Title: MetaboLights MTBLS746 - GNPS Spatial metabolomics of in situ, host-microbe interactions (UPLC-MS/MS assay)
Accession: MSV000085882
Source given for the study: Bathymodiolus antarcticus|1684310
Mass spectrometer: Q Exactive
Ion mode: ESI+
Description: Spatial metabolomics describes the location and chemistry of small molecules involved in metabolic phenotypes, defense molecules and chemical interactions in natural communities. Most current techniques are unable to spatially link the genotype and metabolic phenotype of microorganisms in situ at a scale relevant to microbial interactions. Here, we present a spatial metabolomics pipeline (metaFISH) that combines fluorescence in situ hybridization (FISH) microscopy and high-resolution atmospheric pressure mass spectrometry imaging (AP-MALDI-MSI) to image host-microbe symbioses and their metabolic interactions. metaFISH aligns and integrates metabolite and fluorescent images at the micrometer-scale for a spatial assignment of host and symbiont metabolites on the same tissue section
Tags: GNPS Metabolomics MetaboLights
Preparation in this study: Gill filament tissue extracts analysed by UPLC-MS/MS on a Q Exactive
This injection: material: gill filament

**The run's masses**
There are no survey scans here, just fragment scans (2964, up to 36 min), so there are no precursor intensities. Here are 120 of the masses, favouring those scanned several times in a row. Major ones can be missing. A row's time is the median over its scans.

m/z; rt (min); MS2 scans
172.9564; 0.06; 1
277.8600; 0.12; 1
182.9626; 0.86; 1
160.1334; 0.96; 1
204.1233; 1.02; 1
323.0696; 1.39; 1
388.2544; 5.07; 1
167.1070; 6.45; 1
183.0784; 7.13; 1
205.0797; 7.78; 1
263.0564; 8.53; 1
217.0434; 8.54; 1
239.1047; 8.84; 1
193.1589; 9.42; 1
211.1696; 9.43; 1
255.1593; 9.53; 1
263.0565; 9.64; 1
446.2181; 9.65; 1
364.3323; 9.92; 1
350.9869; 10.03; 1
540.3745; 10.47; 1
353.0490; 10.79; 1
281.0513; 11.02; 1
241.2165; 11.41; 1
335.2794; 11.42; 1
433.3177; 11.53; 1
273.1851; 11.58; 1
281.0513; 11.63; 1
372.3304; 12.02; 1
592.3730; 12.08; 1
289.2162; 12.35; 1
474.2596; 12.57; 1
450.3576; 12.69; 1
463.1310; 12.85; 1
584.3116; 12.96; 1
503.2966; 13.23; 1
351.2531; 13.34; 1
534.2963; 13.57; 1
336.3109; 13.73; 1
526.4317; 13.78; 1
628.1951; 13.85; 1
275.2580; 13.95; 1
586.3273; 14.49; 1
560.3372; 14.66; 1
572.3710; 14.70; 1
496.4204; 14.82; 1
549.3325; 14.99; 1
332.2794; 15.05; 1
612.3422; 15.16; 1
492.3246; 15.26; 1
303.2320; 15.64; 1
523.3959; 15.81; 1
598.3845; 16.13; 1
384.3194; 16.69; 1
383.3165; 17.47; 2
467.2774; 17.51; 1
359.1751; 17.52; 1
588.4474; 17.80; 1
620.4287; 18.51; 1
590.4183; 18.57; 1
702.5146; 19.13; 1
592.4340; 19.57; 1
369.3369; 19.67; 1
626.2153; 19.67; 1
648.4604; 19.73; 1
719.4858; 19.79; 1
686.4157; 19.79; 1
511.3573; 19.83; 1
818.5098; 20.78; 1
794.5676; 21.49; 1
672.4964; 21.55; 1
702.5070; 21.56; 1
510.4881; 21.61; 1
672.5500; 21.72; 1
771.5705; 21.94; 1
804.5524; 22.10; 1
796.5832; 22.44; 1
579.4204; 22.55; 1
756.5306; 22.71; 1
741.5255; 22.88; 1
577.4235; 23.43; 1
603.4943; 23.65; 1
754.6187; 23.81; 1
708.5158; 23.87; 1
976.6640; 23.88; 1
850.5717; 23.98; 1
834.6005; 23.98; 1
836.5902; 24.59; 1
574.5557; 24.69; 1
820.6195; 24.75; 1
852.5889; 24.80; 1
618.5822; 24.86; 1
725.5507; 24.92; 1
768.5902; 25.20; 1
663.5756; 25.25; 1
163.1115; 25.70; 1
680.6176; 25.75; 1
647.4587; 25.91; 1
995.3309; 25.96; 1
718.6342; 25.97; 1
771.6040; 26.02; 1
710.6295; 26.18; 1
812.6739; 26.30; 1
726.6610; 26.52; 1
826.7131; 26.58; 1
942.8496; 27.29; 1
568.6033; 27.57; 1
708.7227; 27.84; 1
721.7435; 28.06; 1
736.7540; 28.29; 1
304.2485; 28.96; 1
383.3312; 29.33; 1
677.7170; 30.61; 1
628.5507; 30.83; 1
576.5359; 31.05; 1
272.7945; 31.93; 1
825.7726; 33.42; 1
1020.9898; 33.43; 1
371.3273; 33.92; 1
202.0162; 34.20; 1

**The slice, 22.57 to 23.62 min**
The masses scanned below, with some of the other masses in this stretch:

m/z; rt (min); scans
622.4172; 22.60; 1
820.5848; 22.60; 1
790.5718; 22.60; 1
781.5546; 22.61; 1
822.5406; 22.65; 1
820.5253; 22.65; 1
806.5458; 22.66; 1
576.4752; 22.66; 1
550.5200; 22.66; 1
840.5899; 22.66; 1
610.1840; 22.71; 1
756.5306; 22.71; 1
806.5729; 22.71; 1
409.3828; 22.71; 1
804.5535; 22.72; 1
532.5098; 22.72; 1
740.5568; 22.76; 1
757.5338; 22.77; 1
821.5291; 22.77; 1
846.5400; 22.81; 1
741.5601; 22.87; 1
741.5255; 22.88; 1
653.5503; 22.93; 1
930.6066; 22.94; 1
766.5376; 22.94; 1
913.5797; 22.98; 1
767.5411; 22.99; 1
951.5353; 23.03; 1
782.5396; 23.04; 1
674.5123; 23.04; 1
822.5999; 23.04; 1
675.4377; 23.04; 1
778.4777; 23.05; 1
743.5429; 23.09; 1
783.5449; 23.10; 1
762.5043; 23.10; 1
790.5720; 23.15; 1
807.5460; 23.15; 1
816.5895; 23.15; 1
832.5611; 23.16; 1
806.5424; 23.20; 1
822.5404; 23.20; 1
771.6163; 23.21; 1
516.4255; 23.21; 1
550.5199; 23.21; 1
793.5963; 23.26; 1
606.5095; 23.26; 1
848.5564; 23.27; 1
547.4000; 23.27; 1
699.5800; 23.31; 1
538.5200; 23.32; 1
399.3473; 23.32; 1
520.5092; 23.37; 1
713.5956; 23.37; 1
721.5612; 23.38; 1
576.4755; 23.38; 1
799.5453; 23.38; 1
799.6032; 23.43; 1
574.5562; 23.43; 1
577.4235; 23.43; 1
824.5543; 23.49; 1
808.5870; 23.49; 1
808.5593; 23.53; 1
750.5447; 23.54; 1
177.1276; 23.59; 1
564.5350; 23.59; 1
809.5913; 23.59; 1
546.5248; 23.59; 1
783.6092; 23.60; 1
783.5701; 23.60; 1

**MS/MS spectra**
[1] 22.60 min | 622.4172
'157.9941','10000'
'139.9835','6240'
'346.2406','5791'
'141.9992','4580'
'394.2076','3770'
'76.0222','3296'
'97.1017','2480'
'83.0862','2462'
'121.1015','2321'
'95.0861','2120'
Small ions: 121.1015 C9H13+, 97.1017 C7H13+, 95.0861 C7H11+, 83.0862 C6H11+. Formula: undetermined. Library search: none.

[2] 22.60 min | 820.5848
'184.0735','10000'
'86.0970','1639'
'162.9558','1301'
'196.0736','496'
Composition C47H83NO8P+; not identified further. Estimated probability 0.99. Likely class: Glycerophospholipids.
Peak assignments: 86.0970 C5H12N+; 184.0735 C5H15NO4P+; 196.0736 C6H15NO4P+

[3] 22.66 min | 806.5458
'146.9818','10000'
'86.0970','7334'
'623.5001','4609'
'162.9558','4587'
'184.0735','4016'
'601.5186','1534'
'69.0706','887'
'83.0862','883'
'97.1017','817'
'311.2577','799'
Small ions: 97.1017 C7H13+, 86.0970 C5H12N+, 83.0862 C6H11+, 69.0706 C5H9+. Formula: undetermined. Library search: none.

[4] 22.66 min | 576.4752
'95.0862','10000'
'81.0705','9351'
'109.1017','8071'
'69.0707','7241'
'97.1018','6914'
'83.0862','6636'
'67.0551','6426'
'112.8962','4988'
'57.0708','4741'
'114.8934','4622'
Tentatively the lipid Cer 34:1;O2 (C34H67NO3, [M+K]+). Another ion of the same compound would help confirm this. Estimated probability 0.52.
Peak assignments: 57.0708 C4H9+; 67.0551 C5H7+; 69.0707 C5H9+; 81.0705 C6H9+; 83.0862 C6H11+; 95.0862 C7H11+; 97.1018 C7H13+; 109.1017 C8H13+

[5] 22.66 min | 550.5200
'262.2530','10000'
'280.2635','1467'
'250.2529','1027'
Ion C35H68NO3+, likely [M+H]+ of C35H67NO3; structure open. Estimated probability 0.97. Likely class: Fatty Acyls.
Peak assignments: 262.2530 C18H32N+

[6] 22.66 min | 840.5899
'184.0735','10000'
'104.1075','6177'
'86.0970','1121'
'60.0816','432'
Small ions: 104.1075 C5H14NO+, 86.0970 C5H12N+. Formula: undetermined. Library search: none.

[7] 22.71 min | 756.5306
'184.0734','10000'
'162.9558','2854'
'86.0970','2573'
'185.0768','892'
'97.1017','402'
Tentatively the lipid PC O-32:1 (C40H80NO7P, [M+K]+). Another ion of the same compound would help confirm this. Estimated probability 0.62.
Peak assignments: 86.0970 C5H12N+; 97.1017 C7H13+; 162.9558 C2H5KO4P+

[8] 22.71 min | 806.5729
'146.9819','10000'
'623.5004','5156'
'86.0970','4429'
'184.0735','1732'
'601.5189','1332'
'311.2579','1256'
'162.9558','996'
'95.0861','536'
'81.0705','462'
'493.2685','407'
Small ions: 95.0861 C7H11+, 86.0970 C5H12N+. Formula: undetermined. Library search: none.

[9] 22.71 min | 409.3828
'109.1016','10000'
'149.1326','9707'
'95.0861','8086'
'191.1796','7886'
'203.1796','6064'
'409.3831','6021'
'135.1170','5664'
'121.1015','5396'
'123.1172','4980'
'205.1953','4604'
Composition C30H49+; not identified further. Estimated probability 1.00.
Peak assignments: 95.0861 C7H11+; 109.1016 C8H13+; 121.1015 C9H13+; 123.1172 C9H15+; 135.1170 C10H15+; 149.1326 C11H17+; 191.1796 C14H23+; 203.1796 C15H23+; 205.1953 C15H25+; 409.3831 C30H49+ precursor

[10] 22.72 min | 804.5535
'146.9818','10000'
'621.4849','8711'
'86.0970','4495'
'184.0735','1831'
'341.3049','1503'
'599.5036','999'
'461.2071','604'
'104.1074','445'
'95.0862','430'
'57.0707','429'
Ion C44H80NNaO8P+, likely [M+Na]+ of C44H80NO8P; structure open. Estimated probability 0.92. Likely class: Glycerophospholipids.
Peak assignments: 57.0707 C4H9+; 86.0970 C5H12N+; 95.0862 C7H11+; 104.1074 C5H14NO+; 146.9818 C2H5NaO4P+; 461.2071 C23H35NaO6P+

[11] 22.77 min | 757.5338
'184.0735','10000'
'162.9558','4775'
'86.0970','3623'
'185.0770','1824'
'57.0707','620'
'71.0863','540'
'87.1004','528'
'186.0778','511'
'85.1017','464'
Small ions: 86.0970 C5H12N+, 71.0863 C5H11+. Formula: undetermined. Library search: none.

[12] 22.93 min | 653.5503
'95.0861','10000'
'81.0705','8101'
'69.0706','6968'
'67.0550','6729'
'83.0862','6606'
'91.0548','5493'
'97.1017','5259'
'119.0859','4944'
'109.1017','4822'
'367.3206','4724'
Composition C43H73O4+; not identified further. Estimated probability 0.91. Likely class: Glycerolipids.
Peak assignments: 67.0550 C5H7+; 69.0706 C5H9+; 81.0705 C6H9+; 83.0862 C6H11+; 91.0548 C7H7+; 95.0861 C7H11+; 97.1017 C7H13+; 109.1017 C8H13+; 119.0859 C9H11+

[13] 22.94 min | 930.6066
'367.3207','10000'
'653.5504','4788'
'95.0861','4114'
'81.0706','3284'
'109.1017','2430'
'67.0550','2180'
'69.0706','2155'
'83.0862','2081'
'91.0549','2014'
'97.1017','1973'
[M+NH4]+ of PI 40:5, C49H85O13P (rule-based lipid annotation).
Peak assignments: 67.0550 C5H7+; 69.0706 C5H9+; 81.0706 C6H9+; 83.0862 C6H11+; 91.0549 C7H7+; 95.0861 C7H11+; 97.1017 C7H13+; 109.1017 C8H13+; 653.5504 C36H78O7P+

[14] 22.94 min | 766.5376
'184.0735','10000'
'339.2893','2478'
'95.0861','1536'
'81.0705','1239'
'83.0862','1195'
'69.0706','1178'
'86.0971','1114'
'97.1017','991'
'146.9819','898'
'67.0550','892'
Composition C43H77NO8P+; not identified further. Estimated probability 0.93. Likely class: Glycerophospholipids.
Peak assignments: 67.0550 C5H7+; 69.0706 C5H9+; 81.0705 C6H9+; 83.0862 C6H11+; 86.0971 C5H12N+; 95.0861 C7H11+; 97.1017 C7H13+; 184.0735 C5H15NO4P+

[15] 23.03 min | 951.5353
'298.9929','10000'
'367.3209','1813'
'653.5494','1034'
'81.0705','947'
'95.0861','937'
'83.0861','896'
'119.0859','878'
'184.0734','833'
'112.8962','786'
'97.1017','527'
Best ion formula, uncertain: C49H85KO13P+. Another ion of the same compound would help confirm this.

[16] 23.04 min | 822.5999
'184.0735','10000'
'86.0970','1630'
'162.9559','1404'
Composition C47H85NO8P+; not identified further. Estimated probability 0.99. Likely class: Glycerophospholipids.
Peak assignments: 86.0970 C5H12N+; 184.0735 C5H15NO4P+

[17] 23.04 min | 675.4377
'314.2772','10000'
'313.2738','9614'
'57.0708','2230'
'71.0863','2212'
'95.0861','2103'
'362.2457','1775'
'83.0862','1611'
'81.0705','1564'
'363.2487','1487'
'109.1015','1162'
Small ions: 109.1015 C8H13+, 95.0861 C7H11+, 83.0862 C6H11+, 81.0705 C6H9+, 71.0863 C5H11+. Formula: undetermined. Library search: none.

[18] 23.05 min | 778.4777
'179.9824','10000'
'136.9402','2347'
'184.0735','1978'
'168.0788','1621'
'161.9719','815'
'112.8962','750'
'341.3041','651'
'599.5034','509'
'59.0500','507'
Tentatively the lipid PE 36:4 (C41H74NO8P, [M+K]+). Another ion of the same compound would help confirm this. Estimated probability 0.62.
Peak assignments: 59.0500 C3H7O+; 161.9719 C2H6KNO3P+; 179.9824 C2H8KNO4P+

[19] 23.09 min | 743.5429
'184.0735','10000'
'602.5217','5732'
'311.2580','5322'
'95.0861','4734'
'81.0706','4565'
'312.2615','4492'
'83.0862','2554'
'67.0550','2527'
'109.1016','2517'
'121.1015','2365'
Small ions: 121.1015 C9H13+, 109.1016 C8H13+, 95.0861 C7H11+, 83.0862 C6H11+, 81.0706 C6H9+, 67.0550 C5H7+. Formula: undetermined. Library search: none.

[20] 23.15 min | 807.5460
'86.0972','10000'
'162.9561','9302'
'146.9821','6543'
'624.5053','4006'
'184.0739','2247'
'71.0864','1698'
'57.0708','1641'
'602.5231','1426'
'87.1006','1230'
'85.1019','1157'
Small ions: 86.0972 C5H12N+, 85.1019 C6H13+, 71.0864 C5H11+. Formula: undetermined. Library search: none.

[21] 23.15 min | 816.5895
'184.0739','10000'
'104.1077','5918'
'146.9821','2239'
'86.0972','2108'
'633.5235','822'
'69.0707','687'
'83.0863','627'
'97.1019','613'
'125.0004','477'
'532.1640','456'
Best ion formula, uncertain: C46H84NNaO7P+. Estimated probability 0.57. Likely class: Glycerophospholipids.
Peak assignments: 69.0707 C5H9+; 83.0863 C6H11+; 86.0972 C5H12N+; 97.1019 C7H13+; 104.1077 C5H14NO+; 146.9821 C2H5NaO4P+

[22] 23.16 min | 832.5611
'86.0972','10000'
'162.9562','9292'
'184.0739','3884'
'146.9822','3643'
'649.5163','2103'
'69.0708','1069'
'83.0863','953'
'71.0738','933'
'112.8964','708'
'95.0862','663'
Small ions: 95.0862 C7H11+, 86.0972 C5H12N+, 83.0863 C6H11+. Formula: undetermined. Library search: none.

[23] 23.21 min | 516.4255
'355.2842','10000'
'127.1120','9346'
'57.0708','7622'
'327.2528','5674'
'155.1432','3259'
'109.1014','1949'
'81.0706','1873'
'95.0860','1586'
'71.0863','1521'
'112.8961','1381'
Composition C29H58NO6+; not identified further. Estimated probability 1.00. Likely class: Glycerolipids.
Peak assignments: 57.0708 C4H9+; 71.0863 C5H11+; 81.0706 C6H9+; 95.0860 C7H11+; 109.1014 C8H13+; 127.1120 C8H15O+; 155.1432 C10H19O+

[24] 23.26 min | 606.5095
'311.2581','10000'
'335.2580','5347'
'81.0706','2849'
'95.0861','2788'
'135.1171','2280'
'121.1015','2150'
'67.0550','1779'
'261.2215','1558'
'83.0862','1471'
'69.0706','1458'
Level 3: DG 16:1_18:3 | C37H64O5 | [M+NH4]+.
Peak assignments: 67.0550 C5H7+; 69.0706 C5H9+; 81.0706 C6H9+; 83.0862 C6H11+; 95.0861 C7H11+; 121.1015 C9H13+; 135.1171 C10H15+; 261.2215 C18H29O+

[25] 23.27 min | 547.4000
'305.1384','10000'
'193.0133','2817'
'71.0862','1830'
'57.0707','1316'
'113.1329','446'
Composition C33H55O6+; not identified further.

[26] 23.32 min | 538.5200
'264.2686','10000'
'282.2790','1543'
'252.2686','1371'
Fragments are those of a ceramide. Mass fits Cer 18:1;O2/16:0, C34H67NO3, as [M+H]+.
Peak assignments: 252.2686 C17H34N+

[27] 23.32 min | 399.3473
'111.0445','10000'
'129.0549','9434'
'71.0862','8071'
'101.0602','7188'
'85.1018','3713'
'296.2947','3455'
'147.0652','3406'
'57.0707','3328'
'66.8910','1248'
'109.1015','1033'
Ion C24H47O4+, likely [M+H]+ of C24H46O4; structure open. Estimated probability 0.98. Likely class: Fatty Acyls.
Possible structures for C24H46O4 [M+H]+ (probability): bis(7-methyloctyl) hexanedioate, CC(C)CCCCCCOC(=O)CCCCC(=O)OCCCCCCC(C)C, p=0.16; dinonyl hexanedioate, CCCCCCCCCOC(=O)CCCCC(=O)OCCCCCCCCC, p=0.03; none of these, p=0.81
Peak assignments: 57.0707 C4H9+; 71.0862 C5H11+; 85.1018 C6H13+; 101.0602 C5H9O2+; 109.1015 C8H13+; 111.0445 C6H7O2+; 129.0549 C6H9O3+; 147.0652 C6H11O4+

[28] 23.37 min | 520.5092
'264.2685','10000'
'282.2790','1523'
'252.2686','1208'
The fragments point to ceramide: Cer 18:1;O2/16:0, C34H67NO3, [M+H-H2O]+.
Peak assignments: 252.2686 C17H34N+

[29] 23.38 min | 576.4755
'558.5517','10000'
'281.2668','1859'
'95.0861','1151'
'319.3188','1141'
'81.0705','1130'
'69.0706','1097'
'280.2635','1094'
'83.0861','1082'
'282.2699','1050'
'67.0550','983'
Comes out with scan 26, and together they fit one molecule, C34H67NO3, as [M+H]+ there and [M+K]+ here. That would make the ion C34H67KNO3+.

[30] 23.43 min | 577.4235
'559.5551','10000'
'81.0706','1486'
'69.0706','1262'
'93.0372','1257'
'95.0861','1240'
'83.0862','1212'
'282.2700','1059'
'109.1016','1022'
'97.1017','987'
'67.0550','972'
Small ions: 109.1016 C8H13+, 97.1017 C7H13+, 95.0861 C7H11+, 83.0862 C6H11+, 81.0706 C6H9+, 69.0706 C5H9+, 67.0550 C5H7+. Formula: undetermined. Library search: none.

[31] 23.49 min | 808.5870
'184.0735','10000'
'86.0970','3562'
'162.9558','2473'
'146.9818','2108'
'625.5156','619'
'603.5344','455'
Best ion formula, uncertain: C44H84NNaO8P+. Estimated probability 0.52.
Peak assignments: 86.0970 C5H12N+; 146.9818 C2H5NaO4P+; 603.5344 C37H72NaO4+

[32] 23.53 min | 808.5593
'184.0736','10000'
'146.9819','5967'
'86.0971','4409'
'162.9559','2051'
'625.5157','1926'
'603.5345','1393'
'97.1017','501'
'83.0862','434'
Small ions: 97.1017 C7H13+, 86.0971 C5H12N+. Formula: undetermined. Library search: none.

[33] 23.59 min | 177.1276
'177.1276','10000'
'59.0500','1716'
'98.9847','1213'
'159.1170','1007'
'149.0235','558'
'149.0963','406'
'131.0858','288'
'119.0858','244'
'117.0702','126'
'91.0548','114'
Composition C12H17O+; not identified further. Estimated probability 0.98.
Peak assignments: 59.0500 C3H7O+; 91.0548 C7H7+; 117.0702 C9H9+; 119.0858 C9H11+; 131.0858 C10H11+; 149.0963 C10H13O+; 159.1170 C12H15+; 177.1276 C12H17O+ precursor

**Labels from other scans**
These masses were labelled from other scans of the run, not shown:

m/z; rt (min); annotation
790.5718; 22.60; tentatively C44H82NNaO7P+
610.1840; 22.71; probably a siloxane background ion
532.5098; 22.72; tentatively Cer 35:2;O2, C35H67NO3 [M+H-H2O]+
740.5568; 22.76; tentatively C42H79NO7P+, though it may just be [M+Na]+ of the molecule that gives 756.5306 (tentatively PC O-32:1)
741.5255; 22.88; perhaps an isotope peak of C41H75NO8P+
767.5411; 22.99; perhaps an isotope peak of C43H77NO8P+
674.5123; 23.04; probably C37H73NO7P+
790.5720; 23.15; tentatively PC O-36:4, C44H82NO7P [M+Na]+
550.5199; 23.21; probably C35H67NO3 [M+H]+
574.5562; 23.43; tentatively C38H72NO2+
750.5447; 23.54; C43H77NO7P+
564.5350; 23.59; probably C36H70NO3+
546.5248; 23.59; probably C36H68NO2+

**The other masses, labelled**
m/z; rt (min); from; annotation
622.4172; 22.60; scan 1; not assigned
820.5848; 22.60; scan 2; C47H83NO8P+
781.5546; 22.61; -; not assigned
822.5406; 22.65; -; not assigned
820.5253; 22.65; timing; probably [M+K]+ of the molecule that gives 804.5535 (C44H80NO8P)
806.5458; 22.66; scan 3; not assigned
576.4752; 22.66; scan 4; tentatively Cer 34:1;O2, C34H67NO3 [M+K]+
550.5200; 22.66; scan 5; probably C35H67NO3 [M+H]+
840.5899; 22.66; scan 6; not assigned
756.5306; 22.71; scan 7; tentatively PC O-32:1, C40H80NO7P [M+K]+
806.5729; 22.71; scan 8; not assigned
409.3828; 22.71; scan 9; C30H49+
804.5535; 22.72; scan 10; probably C44H80NO8P [M+Na]+
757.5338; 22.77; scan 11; not assigned
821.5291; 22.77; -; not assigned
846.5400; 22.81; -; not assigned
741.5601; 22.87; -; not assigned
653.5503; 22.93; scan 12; C43H73O4+
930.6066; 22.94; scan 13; PI 40:5, C49H85O13P [M+NH4]+
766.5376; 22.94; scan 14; C43H77NO8P+
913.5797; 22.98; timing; probably [M+H]+ of the molecule that gives 930.6066 (PI 40:5)
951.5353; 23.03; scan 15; tentatively C49H85KO13P+
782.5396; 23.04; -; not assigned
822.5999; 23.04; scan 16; C47H85NO8P+
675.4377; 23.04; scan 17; not assigned
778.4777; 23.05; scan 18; tentatively PE 36:4, C41H74NO8P [M+K]+
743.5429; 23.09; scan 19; not assigned
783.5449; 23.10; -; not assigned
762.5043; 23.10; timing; probably [M+Na]+ of the molecule that gives 778.4777 (tentatively PE 36:4)
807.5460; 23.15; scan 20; not assigned
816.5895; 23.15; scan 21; tentatively C46H84NNaO7P+
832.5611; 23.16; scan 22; not assigned
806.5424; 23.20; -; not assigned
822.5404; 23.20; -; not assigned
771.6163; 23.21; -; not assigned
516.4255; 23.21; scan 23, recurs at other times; C29H58NO6+ (perhaps background, or a peak's tail)
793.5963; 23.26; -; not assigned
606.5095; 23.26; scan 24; DG 16:1_18:3, C37H64O5 [M+NH4]+
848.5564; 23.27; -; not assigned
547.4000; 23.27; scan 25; probably C33H55O6+
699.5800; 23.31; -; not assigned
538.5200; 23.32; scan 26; Cer 18:1;O2/16:0, C34H67NO3 [M+H]+
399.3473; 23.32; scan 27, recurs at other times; probably C24H46O4 [M+H]+ (perhaps background, or a peak's tail)
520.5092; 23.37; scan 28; Cer 18:1;O2/16:0, C34H67NO3 [M+H-H2O]+
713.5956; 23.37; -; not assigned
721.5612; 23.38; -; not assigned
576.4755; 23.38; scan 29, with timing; probably [M+K]+ of the molecule that gives 538.5200 (Cer 18:1;O2/16:0)
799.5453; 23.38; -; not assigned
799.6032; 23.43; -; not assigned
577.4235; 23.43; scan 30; not assigned
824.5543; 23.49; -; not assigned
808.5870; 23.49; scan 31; tentatively C44H84NNaO8P+
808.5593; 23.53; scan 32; not assigned
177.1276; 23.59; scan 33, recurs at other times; C12H17O+ (perhaps background, or a peak's tail)
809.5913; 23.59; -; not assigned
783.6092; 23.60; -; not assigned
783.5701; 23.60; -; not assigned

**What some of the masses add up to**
- At 22.72 min, 2 masses probably come from one molecule, C44H80NO8P: 804.5535 [M+Na]+ and 820.5253 [M+K]+.
- At 22.94 min, 2 masses probably come from one molecule, PI 40:5 (C49H85O13P): 930.6066 [M+NH4]+ and 913.5797 [M+H]+.
- At 23.05 min, 2 masses probably come from one molecule, tentatively PE 36:4 (C41H74NO8P): 778.4777 [M+K]+ and 762.5043 [M+Na]+.
- At 23.32 min, 2 masses probably come from one molecule, Cer 18:1;O2/16:0 (C34H67NO3): 538.5200 [M+H]+ and 576.4755 [M+K]+.